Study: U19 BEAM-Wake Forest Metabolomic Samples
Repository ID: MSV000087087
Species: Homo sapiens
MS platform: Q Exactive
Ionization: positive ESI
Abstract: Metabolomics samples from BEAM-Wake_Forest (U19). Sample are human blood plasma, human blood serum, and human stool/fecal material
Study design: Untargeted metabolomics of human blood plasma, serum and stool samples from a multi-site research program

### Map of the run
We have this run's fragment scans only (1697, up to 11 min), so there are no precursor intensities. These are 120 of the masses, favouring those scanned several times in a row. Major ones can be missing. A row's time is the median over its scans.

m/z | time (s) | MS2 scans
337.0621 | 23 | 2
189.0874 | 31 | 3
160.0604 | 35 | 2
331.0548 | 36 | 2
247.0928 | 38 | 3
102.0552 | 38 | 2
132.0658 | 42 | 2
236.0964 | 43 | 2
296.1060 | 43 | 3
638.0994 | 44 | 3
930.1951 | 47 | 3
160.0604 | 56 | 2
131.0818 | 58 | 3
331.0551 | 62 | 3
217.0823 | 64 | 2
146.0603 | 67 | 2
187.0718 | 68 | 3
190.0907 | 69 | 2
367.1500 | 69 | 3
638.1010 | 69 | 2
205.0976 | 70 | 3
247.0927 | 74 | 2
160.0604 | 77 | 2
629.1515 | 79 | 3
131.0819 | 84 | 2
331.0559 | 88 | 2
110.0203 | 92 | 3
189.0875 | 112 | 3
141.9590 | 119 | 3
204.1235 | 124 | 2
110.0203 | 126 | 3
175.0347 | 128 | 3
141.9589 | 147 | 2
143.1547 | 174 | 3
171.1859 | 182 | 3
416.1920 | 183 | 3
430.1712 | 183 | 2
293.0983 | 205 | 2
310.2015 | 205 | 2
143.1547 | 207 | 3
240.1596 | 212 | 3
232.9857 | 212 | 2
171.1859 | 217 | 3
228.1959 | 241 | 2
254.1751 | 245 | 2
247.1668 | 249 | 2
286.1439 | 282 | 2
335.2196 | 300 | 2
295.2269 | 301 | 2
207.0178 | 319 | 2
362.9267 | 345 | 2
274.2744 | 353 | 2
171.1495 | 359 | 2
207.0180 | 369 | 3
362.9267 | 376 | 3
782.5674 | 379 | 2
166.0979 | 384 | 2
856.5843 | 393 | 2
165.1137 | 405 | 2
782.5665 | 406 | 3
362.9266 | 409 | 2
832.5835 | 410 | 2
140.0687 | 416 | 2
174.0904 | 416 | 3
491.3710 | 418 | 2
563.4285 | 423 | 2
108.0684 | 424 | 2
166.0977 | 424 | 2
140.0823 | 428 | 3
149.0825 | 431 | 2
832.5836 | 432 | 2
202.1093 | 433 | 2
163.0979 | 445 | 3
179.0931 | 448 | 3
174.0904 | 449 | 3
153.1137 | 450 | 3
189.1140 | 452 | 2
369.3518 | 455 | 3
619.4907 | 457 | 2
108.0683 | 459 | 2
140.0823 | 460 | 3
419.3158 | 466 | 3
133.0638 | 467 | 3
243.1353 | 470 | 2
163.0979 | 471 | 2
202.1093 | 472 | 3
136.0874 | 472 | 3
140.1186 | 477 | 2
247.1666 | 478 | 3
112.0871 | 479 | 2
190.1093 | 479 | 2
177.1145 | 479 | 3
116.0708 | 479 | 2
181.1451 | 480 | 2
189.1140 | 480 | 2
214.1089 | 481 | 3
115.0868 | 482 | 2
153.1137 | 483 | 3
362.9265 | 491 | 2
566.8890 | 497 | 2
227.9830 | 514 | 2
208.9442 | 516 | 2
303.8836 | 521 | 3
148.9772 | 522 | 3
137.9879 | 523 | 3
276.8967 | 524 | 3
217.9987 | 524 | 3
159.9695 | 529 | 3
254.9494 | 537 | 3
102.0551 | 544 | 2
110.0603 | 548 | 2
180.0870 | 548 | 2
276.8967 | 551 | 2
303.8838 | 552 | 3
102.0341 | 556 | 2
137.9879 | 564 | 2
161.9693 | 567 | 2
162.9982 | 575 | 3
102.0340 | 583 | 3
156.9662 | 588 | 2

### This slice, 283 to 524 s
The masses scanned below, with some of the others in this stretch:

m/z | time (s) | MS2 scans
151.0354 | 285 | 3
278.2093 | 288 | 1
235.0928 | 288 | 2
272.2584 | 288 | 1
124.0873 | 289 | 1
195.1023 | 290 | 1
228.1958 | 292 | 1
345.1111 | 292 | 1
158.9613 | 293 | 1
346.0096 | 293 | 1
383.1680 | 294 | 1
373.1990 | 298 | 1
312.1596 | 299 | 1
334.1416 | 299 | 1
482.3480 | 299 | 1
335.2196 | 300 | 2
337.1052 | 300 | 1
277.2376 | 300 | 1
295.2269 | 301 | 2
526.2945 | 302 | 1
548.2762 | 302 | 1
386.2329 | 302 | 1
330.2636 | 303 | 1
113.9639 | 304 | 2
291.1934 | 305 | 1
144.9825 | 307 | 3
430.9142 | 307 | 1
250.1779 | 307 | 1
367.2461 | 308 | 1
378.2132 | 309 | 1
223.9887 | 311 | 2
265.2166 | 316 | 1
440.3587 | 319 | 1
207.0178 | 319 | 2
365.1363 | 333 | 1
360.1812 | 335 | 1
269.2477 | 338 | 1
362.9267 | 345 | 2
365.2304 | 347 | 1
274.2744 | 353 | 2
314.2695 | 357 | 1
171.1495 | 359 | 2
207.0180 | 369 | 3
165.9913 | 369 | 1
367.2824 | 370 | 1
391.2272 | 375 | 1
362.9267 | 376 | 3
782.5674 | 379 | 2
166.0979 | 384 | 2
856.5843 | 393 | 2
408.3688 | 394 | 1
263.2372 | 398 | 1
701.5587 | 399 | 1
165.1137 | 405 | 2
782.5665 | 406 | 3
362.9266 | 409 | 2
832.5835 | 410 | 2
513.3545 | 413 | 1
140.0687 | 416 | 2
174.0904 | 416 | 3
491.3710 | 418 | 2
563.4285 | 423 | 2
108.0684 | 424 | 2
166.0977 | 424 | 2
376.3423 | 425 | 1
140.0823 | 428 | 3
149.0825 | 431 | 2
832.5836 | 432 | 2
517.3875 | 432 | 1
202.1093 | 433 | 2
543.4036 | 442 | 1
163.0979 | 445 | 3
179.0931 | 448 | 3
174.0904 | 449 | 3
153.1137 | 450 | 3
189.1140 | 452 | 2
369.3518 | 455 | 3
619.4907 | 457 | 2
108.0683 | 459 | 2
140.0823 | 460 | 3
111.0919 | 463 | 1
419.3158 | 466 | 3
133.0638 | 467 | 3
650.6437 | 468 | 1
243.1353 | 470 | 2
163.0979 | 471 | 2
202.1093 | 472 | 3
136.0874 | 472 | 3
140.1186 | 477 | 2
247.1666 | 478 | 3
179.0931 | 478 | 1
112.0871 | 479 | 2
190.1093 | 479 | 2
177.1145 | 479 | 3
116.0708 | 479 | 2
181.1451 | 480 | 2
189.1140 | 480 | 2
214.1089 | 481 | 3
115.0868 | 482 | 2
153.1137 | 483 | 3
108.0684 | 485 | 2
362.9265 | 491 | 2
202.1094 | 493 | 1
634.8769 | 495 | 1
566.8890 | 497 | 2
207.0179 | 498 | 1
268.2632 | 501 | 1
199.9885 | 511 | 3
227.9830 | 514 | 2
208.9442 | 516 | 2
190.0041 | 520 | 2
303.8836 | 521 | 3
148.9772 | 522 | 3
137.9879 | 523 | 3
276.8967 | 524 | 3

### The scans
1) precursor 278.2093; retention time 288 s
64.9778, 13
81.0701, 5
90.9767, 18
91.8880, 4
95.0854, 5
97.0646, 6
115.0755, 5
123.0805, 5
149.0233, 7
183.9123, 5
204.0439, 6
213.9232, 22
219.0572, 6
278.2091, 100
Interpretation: The ion is C15H29NNaO2+. This ion alone may not settle the call.

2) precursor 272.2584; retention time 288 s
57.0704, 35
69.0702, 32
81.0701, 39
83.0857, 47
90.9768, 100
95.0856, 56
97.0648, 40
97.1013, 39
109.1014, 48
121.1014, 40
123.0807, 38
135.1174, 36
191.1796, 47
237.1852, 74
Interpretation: The ion is C16H34NO2+. A better scan would help confirm this.
Fragment ions: 191.1796 C14H23+; 135.1174 C10H15+; 123.0807 C8H11O+; 121.1014 C9H13+; 109.1014 C8H13+; 97.1013 C7H13+; 97.0648 C6H9O+; 95.0856 C7H11+; 83.0857 C6H11+; 81.0701 C6H9+; 69.0702 C5H9+; 57.0704 C4H9+

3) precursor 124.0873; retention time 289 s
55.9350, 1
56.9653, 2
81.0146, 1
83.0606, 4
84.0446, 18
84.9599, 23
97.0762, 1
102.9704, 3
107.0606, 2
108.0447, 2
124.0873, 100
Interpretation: Best ion formula, uncertain: C6H10N3+. The call may need more than this one scan.

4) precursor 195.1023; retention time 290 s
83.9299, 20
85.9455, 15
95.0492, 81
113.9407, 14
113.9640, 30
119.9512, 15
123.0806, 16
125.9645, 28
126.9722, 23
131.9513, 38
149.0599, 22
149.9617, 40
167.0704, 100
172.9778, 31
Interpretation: Ion C11H15O3+, likely [M+H]+ of C11H14O3; structure open. Much of the strong signal is not assigned to this ion.

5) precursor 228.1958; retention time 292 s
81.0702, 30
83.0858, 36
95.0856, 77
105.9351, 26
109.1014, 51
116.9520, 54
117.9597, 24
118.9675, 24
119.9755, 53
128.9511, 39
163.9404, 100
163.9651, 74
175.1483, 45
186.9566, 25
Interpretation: The ion is C13H26NO2+. A better scan would help confirm this. Much of the strong signal is not assigned to this ion.

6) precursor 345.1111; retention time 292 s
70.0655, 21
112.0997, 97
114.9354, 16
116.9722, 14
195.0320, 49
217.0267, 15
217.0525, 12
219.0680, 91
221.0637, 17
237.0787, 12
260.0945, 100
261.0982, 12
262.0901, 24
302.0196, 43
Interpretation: Reads as iron adduct ion (FeC13H25N2O5+).

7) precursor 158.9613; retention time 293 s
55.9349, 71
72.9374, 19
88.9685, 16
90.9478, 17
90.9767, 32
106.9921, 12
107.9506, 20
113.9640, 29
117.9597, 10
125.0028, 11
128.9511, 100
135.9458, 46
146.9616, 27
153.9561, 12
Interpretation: Reads as salt cluster ion.

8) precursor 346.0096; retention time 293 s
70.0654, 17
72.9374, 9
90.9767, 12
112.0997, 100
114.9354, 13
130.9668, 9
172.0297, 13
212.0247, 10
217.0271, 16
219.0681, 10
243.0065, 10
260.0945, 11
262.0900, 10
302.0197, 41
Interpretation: Reads as iron adduct ion (FeC10H14N2O8+). A better scan would help confirm this.

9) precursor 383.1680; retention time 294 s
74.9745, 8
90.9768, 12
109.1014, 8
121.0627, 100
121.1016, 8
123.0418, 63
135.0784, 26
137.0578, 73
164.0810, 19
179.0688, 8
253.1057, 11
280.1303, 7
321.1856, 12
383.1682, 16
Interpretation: Low-mass fragments fit 121.1016 C9H13+, 109.1014 C8H13+. Ranked ion formulas (unconfirmed): C17H28NaO8+, score 0.28. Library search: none.

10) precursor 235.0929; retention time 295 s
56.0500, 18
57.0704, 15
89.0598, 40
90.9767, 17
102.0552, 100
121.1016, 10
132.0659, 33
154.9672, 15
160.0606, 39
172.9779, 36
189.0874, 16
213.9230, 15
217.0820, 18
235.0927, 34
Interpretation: Tentatively Ethylenediaminetriacetic acid, O=C(O)CNCCN(CC(=O)O)CC(=O)O (C8H14N2O6, [M+H]+). Likely class: Carboxylic acids and derivatives.
Fragment ions: 235.0927 C8H15N2O6+ (precursor); 217.0820 C8H13N2O5+ (loss of H2O); 189.0874 C7H13N2O4+ (loss of CH2O2); 160.0606 C6H10NO4+ (loss of C2H5NO2); 132.0659 C5H10NO3+; 102.0552 C4H8NO2+; 89.0598 C4H9O2+; 57.0704 C4H9+; 56.0500 C3H6N+
Possible structures for C8H14N2O6 [M+H]+ (probability): Ethylenediaminetriacetic acid, O=C(O)CNCCN(CC(=O)O)CC(=O)O, p=0.66; none of these, p=0.34

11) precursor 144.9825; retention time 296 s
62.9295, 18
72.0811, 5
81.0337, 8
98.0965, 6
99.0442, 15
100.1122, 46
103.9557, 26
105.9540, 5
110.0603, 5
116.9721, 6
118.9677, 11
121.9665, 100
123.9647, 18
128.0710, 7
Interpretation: Reads as inorganic or metal-containing ion. A better scan would help confirm this.

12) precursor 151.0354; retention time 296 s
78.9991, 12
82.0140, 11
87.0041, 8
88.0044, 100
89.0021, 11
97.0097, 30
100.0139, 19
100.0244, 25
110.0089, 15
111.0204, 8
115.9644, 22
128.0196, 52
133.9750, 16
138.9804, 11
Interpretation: Reads as magnesium adduct ion (MgC5H7N2O2+). A better scan would help confirm this.

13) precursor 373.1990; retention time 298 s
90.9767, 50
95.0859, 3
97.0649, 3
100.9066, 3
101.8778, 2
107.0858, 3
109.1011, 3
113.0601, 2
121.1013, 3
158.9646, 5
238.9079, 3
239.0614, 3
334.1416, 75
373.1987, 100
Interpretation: Best ion formula, uncertain: C20H30NaO5+. This ion alone may not settle the call. Much of the strong signal is not assigned to this ion.

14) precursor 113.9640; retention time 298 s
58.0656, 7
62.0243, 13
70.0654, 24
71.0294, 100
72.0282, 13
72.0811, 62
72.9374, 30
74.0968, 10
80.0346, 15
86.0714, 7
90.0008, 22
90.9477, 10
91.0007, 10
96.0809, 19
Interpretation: Formula: undetermined. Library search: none.

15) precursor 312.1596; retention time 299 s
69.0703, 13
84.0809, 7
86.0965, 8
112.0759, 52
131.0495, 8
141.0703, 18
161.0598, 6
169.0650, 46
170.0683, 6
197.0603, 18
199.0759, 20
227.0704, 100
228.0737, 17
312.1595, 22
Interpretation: Likely Piperettine, O=C(C=CC=CC=Cc1ccc2c(c1)OCO2)N1CCCCC1 (C19H21NO3, [M+H]+). Likely class: Benzodioxoles.
Fragment ions: 312.1595 C19H22NO3+ (precursor); 227.0704 C14H11O3+ (*C(=O)C=CC=CC=Cc1ccc2c(c1)OCO2); 199.0759 C13H11O2+ (*C=CC=CC=Cc1ccc2c(c1)OCO2); 197.0603 C13H9O2+; 169.0650 C12H9O+; 161.0598 C10H9O2+; 141.0703 C11H9+; 131.0495 C9H7O+; 112.0759 C6H10NO+ (*C(=O)N1CCCCC1); 86.0965 C5H12N+ (*N1CCCCC1); 84.0809 C5H10N+ tetrahydropyridinium (piperidine type); 69.0703 C5H9+
Possible structures for C19H21NO3 [M+H]+ (probability): Piperettine, O=C(C=CC=CC=Cc1ccc2c(c1)OCO2)N1CCCCC1, p=0.72; none of these, p=0.28

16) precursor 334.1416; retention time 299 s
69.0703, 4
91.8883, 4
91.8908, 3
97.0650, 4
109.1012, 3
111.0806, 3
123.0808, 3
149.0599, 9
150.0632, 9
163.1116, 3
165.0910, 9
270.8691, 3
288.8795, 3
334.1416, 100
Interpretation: Comes out with scan 15, and together they fit one molecule, C19H21NO3, as [M+H]+ there and [M+Na]+ here. Tentatively Piperettine, O=C(C=CC=CC=Cc1ccc2c(c1)OCO2)N1CCCCC1 (C19H21NO3, [M+Na]+). Likely class: Benzodioxoles. This ion alone may not settle the call.
Fragment ions: 334.1416 C19H21NNaO3+ (precursor); 165.0910 C10H13O2+; 163.1116 C11H15O+; 149.0599 C9H9O2+; 123.0808 C8H11O+; 111.0806 C7H11O+; 109.1012 C8H13+; 97.0650 C6H9O+; 69.0703 C5H9+

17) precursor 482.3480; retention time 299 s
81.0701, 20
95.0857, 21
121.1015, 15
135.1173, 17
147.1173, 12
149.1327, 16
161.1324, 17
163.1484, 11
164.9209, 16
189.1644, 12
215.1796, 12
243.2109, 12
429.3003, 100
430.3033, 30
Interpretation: Ion C27H48NO6+, likely [M+NH4]+ of C27H44O6; structure open. Likely class: Steroids and steroid derivatives.
Fragment ions: 429.3003 C27H41O4+ (loss of 2 H2O + NH3); 243.2109 C18H27+; 215.1796 C16H23+; 189.1644 C14H21+; 163.1484 C12H19+; 161.1324 C12H17+; 149.1327 C11H17+; 147.1173 C11H15+; 135.1173 C10H15+; 121.1015 C9H13+; 95.0857 C7H11+; 81.0701 C6H9+

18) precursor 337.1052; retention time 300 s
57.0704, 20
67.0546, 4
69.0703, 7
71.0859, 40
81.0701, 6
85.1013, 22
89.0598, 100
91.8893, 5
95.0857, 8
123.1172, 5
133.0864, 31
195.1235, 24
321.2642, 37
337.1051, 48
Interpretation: Best ion formula, uncertain: C18H18NaO5+. This ion alone may not settle the call.
Fragment ions: 337.1051 C18H18NaO5+ (precursor); 95.0857 C7H11+; 85.1013 C6H13+; 81.0701 C6H9+; 71.0859 C5H11+; 69.0703 C5H9+; 67.0546 C5H7+; 57.0704 C4H9+

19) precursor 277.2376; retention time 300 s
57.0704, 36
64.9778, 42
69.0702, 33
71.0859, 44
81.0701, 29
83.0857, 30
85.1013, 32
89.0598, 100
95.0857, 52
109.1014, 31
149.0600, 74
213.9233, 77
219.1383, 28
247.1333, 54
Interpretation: Best ion formula, uncertain: C15H33O4+.
Fragment ions: 109.1014 C8H13+; 95.0857 C7H11+; 85.1013 C6H13+; 83.0857 C6H11+; 81.0701 C6H9+; 71.0859 C5H11+; 69.0702 C5H9+; 57.0704 C4H9+

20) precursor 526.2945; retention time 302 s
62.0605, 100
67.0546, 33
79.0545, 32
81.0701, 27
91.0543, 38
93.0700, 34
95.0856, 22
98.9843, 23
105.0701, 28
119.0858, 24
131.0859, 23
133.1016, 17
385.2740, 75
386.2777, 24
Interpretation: Level 3: LPE 22:6 | C27H44NO7P | [M+H]+.
Fragment ions: 385.2740 C25H37O3+; 133.1016 C10H13+; 131.0859 C10H11+; 119.0858 C9H11+; 105.0701 C8H9+; 98.9843 H4O4P+; 95.0856 C7H11+; 93.0700 C7H9+; 91.0543 C7H7+; 81.0701 C6H9+; 79.0545 C6H7+; 67.0546 C5H7+; 62.0605 C2H8NO+

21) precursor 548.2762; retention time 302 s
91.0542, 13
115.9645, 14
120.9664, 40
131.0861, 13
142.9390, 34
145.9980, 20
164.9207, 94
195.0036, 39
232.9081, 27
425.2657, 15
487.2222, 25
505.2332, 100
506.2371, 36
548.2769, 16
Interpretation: Comes out with scan 20, and together they fit one molecule, C27H44NO7P, as [M+H]+ there and [M+Na]+ here. Probably LPE 22:6, C27H44NO7P, as [M+Na]+.

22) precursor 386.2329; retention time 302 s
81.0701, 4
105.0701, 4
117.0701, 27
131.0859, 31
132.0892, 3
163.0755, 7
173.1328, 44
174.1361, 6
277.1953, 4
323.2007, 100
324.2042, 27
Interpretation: Tentatively CC(C(=O)O)c1ccc(CCCCCc2ccc(C(C)C(=O)O)cc2)cc1 (C23H28O4, [M+NH4]+). Likely class: Prenol lipids.
Fragment ions: 323.2007 C22H27O2+ (loss of CH5NO2); 173.1328 C13H17+; 163.0755 C10H11O2+; 131.0859 C10H11+; 117.0701 C9H9+; 105.0701 C8H9+
Possible structures for C23H28O4 [M+NH4]+ (probability): CC(C(=O)O)c1ccc(CCCCCc2ccc(C(C)C(=O)O)cc2)cc1, p=0.54; 2-[4-[7-[4-(carboxymethyl)phenyl]heptyl]phenyl]acetic acid, O=C(O)Cc1ccc(CCCCCCCc2ccc(CC(=O)O)cc2)cc1, p=0.09; CC(C(=O)O)c1ccc(CC(C)(C)Cc2ccc(C(C)C(=O)O)cc2)cc1, p=0.05; none of these, p=0.32

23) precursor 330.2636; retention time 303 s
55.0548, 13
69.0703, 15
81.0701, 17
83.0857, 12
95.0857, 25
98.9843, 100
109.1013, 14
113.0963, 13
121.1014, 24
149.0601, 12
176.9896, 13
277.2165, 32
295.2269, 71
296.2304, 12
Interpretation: Ion C18H36NO4+, likely [M+NH4]+ of C18H32O4; structure open.
Fragment ions: 295.2269 C18H31O3+ (loss of H2O + NH3); 277.2165 C18H29O2+ (loss of 2 H2O + NH3); 149.0601 C9H9O2+; 121.1014 C9H13+; 113.0963 C7H13O+; 109.1013 C8H13+; 95.0857 C7H11+; 83.0857 C6H11+; 81.0701 C6H9+; 69.0703 C5H9+; 55.0548 C4H7+

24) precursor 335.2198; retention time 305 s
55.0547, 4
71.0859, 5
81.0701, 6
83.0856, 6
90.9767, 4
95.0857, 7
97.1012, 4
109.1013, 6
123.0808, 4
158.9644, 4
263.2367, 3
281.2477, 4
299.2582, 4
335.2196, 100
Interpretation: Elutes with scan 23, and the two masses fit one molecule, C18H32O4, as [M+NH4]+ there and [M+Na]+ here. So this ion is probably C18H32NaO4+.
Fragment ions: 335.2196 C18H32NaO4+ (precursor); 123.0808 C8H11O+; 109.1013 C8H13+; 97.1012 C7H13+; 95.0857 C7H11+; 83.0856 C6H11+; 81.0701 C6H9+; 71.0859 C5H11+; 55.0547 C4H7+

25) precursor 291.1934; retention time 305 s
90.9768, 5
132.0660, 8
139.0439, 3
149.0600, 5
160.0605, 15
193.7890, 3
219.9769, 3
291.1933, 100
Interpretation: The ion is C16H28NaO3+. This ion alone may not settle the call.

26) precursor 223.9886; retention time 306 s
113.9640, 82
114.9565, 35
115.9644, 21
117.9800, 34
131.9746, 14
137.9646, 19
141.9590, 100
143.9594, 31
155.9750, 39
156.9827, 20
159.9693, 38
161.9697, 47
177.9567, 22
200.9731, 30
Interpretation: Reads as inorganic or metal-containing ion.

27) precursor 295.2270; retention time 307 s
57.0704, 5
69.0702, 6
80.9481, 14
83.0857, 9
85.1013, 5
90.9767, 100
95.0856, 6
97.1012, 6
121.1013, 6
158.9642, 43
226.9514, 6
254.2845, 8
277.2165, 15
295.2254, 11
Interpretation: Elutes with scan 23, and the two masses fit one molecule, C18H32O4, as [M+NH4]+ there and [M+H-H2O]+ here. The ion is then C18H31O3+.

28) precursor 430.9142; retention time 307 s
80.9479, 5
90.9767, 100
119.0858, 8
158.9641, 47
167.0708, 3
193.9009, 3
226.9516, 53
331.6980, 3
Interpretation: Reads as salt cluster ion.

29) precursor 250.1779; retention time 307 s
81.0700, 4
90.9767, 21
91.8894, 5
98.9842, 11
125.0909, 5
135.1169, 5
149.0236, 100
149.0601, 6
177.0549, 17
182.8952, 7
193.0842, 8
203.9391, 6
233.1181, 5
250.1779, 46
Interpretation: The ion is C13H25NNaO2+. This ion alone may not settle the call. Much of the strong signal is not assigned to this ion.

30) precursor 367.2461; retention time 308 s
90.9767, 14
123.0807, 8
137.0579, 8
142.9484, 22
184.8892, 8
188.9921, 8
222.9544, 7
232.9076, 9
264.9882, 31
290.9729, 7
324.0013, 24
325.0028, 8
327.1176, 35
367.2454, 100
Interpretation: Best ion formula, uncertain: C19H36NaO5+. This ion alone may not settle the call. Much of the strong signal is not assigned to this ion.

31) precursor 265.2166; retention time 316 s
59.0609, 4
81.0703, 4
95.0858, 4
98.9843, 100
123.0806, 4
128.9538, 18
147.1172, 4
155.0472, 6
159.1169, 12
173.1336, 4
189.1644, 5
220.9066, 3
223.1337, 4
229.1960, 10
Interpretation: Best ion formula, uncertain: C17H29O2+. This ion alone may not settle the call. Much of the strong signal is not assigned to this ion.

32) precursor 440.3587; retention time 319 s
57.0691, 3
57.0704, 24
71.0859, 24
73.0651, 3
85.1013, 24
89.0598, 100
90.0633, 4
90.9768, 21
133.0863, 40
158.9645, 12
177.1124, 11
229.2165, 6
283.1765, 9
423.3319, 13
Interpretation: [M+NH4]+ of C22H46O7; a weak lead is CCCCCCCCCCOCCOCCOCCOCCOCCOCCO or something close to it. Likely class: Organooxygen compounds.
Fragment ions: 423.3319 C22H47O7+ (loss of NH3); 283.1765 C12H27O7+; 229.2165 C14H29O2+; 177.1124 C8H17O4+; 133.0863 C6H13O3+; 89.0598 C4H9O2+; 85.1013 C6H13+; 71.0859 C5H11+; 57.0704 C4H9+

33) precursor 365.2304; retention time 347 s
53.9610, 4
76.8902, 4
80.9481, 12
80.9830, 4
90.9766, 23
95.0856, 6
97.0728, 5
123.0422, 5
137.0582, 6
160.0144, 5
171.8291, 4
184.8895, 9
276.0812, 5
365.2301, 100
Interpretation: Best ion formula, uncertain: C19H34NaO5+. This ion alone may not settle the call.

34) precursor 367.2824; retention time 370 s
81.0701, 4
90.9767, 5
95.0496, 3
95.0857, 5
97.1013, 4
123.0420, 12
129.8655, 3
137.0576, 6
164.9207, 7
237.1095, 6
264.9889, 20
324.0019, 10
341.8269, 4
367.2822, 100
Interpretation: Low-mass fragments fit 97.1013 C7H13+, 95.0857 C7H11+, 95.0496 C6H7O+, 81.0701 C6H9+. Formula: undetermined. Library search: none.

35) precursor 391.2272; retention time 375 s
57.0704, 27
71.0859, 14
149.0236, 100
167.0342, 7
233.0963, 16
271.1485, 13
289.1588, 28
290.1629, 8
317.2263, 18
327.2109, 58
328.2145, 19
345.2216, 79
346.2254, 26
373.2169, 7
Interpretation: Best ion formula, uncertain: C26H31O3+.
Fragment ions: 373.2169 C26H29O2+ (loss of H2O); 345.2216 C25H29O+ (loss of CH2O2); 327.2109 C25H27+ (loss of CH2O2 + H2O); 317.2263 C24H29+ (loss of C2H2O3); 289.1588 C21H21O+; 271.1485 C21H19+; 233.0963 C17H13O+; 149.0236 C8H5O3+; 71.0859 C5H11+; 57.0704 C4H9+

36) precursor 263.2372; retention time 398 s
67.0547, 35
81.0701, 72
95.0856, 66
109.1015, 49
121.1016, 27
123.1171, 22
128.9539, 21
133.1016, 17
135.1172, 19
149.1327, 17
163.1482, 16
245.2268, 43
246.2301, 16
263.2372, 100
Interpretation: The ion is C18H31O+.
Fragment ions: 263.2372 C18H31O+ (precursor); 245.2268 C18H29+ (loss of H2O); 163.1482 C12H19+; 149.1327 C11H17+; 135.1172 C10H15+; 133.1016 C10H13+; 123.1171 C9H15+; 121.1016 C9H13+; 109.1015 C8H13+; 95.0856 C7H11+; 81.0701 C6H9+; 67.0547 C5H7+

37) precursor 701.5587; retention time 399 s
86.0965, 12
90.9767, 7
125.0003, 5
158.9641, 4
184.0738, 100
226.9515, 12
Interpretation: Level 3: SM 34:2;O2 | C39H77N2O6P | [M+H]+.
Fragment ions: 184.0738 C5H15NO4P+; 125.0003 C2H6O4P+; 86.0965 C5H12N+

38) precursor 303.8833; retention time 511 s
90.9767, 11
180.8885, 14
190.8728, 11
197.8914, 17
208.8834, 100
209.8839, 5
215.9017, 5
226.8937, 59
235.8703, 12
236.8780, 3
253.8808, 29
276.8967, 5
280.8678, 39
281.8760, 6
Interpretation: Reads as inorganic or metal-containing ion.

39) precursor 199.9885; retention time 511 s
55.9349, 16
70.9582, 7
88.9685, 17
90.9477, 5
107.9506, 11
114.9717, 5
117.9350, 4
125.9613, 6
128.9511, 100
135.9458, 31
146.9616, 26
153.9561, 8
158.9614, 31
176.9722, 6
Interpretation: Reads as inorganic or metal-containing ion.

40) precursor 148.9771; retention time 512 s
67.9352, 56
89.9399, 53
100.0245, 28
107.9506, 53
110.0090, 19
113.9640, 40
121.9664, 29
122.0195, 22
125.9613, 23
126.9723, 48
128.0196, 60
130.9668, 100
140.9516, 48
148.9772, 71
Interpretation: Reads as inorganic or metal-containing ion.

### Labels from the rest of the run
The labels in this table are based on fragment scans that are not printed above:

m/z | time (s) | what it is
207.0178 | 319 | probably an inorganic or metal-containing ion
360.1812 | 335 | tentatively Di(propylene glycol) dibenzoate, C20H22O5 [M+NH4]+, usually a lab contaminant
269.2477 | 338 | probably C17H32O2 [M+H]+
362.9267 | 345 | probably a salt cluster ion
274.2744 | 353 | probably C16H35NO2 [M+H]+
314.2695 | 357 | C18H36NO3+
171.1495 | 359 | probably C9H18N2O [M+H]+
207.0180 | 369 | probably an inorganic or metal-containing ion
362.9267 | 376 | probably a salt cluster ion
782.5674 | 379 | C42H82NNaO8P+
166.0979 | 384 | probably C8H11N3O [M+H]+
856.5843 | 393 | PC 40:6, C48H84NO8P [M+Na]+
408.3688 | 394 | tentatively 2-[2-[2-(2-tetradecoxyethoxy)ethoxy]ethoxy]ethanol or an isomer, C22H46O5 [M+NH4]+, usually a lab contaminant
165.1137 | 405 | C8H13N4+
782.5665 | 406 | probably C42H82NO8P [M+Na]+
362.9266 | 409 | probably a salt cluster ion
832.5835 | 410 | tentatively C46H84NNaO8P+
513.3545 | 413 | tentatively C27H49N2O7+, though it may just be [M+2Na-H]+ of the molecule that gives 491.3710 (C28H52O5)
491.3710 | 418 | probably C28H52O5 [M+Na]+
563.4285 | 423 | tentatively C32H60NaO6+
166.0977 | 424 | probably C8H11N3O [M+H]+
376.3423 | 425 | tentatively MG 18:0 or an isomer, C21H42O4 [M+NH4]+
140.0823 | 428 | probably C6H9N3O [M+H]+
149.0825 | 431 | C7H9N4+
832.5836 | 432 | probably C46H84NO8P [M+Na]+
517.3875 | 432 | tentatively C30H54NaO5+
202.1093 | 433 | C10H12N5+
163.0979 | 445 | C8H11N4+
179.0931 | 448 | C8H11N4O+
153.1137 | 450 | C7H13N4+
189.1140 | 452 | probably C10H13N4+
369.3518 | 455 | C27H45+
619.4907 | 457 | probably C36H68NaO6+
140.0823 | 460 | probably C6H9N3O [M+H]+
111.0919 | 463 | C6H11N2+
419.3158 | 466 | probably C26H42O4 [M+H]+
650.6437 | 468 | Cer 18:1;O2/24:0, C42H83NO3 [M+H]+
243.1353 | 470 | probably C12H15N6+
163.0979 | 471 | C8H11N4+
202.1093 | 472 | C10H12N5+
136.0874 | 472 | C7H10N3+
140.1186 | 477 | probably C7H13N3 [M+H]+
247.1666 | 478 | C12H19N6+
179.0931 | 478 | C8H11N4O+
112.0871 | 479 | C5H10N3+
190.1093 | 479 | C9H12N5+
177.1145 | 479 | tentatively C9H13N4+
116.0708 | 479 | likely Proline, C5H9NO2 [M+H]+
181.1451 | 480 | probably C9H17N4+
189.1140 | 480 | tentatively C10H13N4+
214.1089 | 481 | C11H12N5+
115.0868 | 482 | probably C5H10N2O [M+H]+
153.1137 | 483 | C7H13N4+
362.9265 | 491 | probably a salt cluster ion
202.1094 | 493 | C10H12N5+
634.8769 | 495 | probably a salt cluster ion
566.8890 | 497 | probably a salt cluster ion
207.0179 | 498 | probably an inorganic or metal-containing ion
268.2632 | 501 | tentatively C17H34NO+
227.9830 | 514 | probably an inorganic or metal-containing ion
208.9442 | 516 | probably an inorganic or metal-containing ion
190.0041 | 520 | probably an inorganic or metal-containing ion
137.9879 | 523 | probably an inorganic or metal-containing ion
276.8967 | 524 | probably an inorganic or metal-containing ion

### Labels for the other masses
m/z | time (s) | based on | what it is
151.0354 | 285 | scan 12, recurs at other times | probably a magnesium adduct ion (perhaps background, or a peak's tail)
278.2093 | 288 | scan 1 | probably C15H29NNaO2+
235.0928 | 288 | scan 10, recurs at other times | tentatively Ethylenediaminetriacetic acid, C8H14N2O6 [M+H]+ (perhaps background, or a peak's tail)
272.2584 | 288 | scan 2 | probably C16H34NO2+
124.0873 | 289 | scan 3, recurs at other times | tentatively C6H10N3+ (perhaps background, or a peak's tail)
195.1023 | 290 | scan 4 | probably C11H14O3 [M+H]+ (the spectrum may be mixed)
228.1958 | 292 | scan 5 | probably C13H26NO2+ (the spectrum may be mixed)
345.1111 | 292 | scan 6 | probably an iron adduct ion
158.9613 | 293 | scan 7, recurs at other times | probably a salt cluster ion (perhaps background, or a peak's tail)
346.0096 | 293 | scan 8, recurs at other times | probably an iron adduct ion (perhaps background, or a peak's tail)
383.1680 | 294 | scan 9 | not assigned
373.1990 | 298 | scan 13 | tentatively C20H30NaO5+ (the spectrum may be mixed)
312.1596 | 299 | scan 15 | likely Piperettine, C19H21NO3 [M+H]+
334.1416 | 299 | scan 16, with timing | probably [M+Na]+ of the molecule that gives 312.1596 (likely Piperettine)
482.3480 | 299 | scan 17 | probably C27H44O6 [M+NH4]+
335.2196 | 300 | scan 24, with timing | probably [M+Na]+ of the molecule that gives 330.2636 (C18H32O4)
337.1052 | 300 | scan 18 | tentatively C18H18NaO5+
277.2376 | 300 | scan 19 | tentatively C15H33O4+
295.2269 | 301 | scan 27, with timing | probably [M+H-H2O]+ of the molecule that gives 330.2636 (C18H32O4)
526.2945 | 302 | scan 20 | LPE 22:6, C27H44NO7P [M+H]+
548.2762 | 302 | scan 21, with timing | probably [M+Na]+ of the molecule that gives 526.2945 (LPE 22:6)
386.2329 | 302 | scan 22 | tentatively CC(C(=O)O)c1ccc(CCCCCc2ccc(C(C)C(=O)O)cc2)cc1, C23H28O4 [M+NH4]+
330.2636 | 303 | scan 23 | probably C18H32O4 [M+NH4]+
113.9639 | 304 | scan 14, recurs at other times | not assigned (perhaps background, or a peak's tail)
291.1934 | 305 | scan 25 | probably C16H28NaO3+
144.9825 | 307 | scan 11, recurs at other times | probably an inorganic or metal-containing ion (perhaps background, or a peak's tail)
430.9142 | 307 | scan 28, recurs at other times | probably a salt cluster ion (perhaps background, or a peak's tail)
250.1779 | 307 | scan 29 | probably C13H25NNaO2+ (the spectrum may be mixed)
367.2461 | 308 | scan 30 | tentatively C19H36NaO5+ (the spectrum may be mixed)
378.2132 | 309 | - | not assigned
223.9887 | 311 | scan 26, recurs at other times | probably an inorganic or metal-containing ion (perhaps background, or a peak's tail)
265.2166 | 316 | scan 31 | tentatively C17H29O2+ (the spectrum may be mixed)
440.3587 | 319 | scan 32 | tentatively CCCCCCCCCCOCCOCCOCCOCCOCCOCCO or an isomer, C22H46O7 [M+NH4]+, usually a lab contaminant
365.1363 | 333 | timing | probably [M+Na]+ of the molecule that gives 360.1812 (tentatively Di(propylene glycol) dibenzoate), usually a lab contaminant
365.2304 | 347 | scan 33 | tentatively C19H34NaO5+
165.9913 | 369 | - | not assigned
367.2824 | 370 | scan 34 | not assigned
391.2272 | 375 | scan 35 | tentatively C26H31O3+
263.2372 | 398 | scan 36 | C18H31O+
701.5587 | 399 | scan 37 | SM 34:2;O2, C39H77N2O6P [M+H]+
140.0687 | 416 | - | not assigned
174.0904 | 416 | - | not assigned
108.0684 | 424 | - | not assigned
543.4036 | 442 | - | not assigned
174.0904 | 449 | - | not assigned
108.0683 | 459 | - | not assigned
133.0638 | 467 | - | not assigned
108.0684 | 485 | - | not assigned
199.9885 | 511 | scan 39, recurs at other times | probably an inorganic or metal-containing ion (perhaps background, or a peak's tail)
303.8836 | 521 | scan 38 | probably an inorganic or metal-containing ion
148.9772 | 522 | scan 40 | probably an inorganic or metal-containing ion

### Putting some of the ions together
- At 299 s, 2 masses probably come from one molecule, likely Piperettine (C19H21NO3): 312.1596 [M+H]+ and 334.1416 [M+Na]+.
- At 302 s, 2 masses probably come from one molecule, LPE 22:6 (C27H44NO7P): 526.2945 [M+H]+ and 548.2762 [M+Na]+.
- At 303 s, 3 masses probably come from one molecule, C18H32O4: 330.2636 [M+NH4]+, 335.2196 [M+Na]+ and 295.2269 [M+H-H2O]+.
- At 335 s, 2 masses probably come from one molecule, tentatively Di(propylene glycol) dibenzoate (C20H22O5), usually a lab contaminant: 360.1812 [M+NH4]+ and 365.1363 [M+Na]+.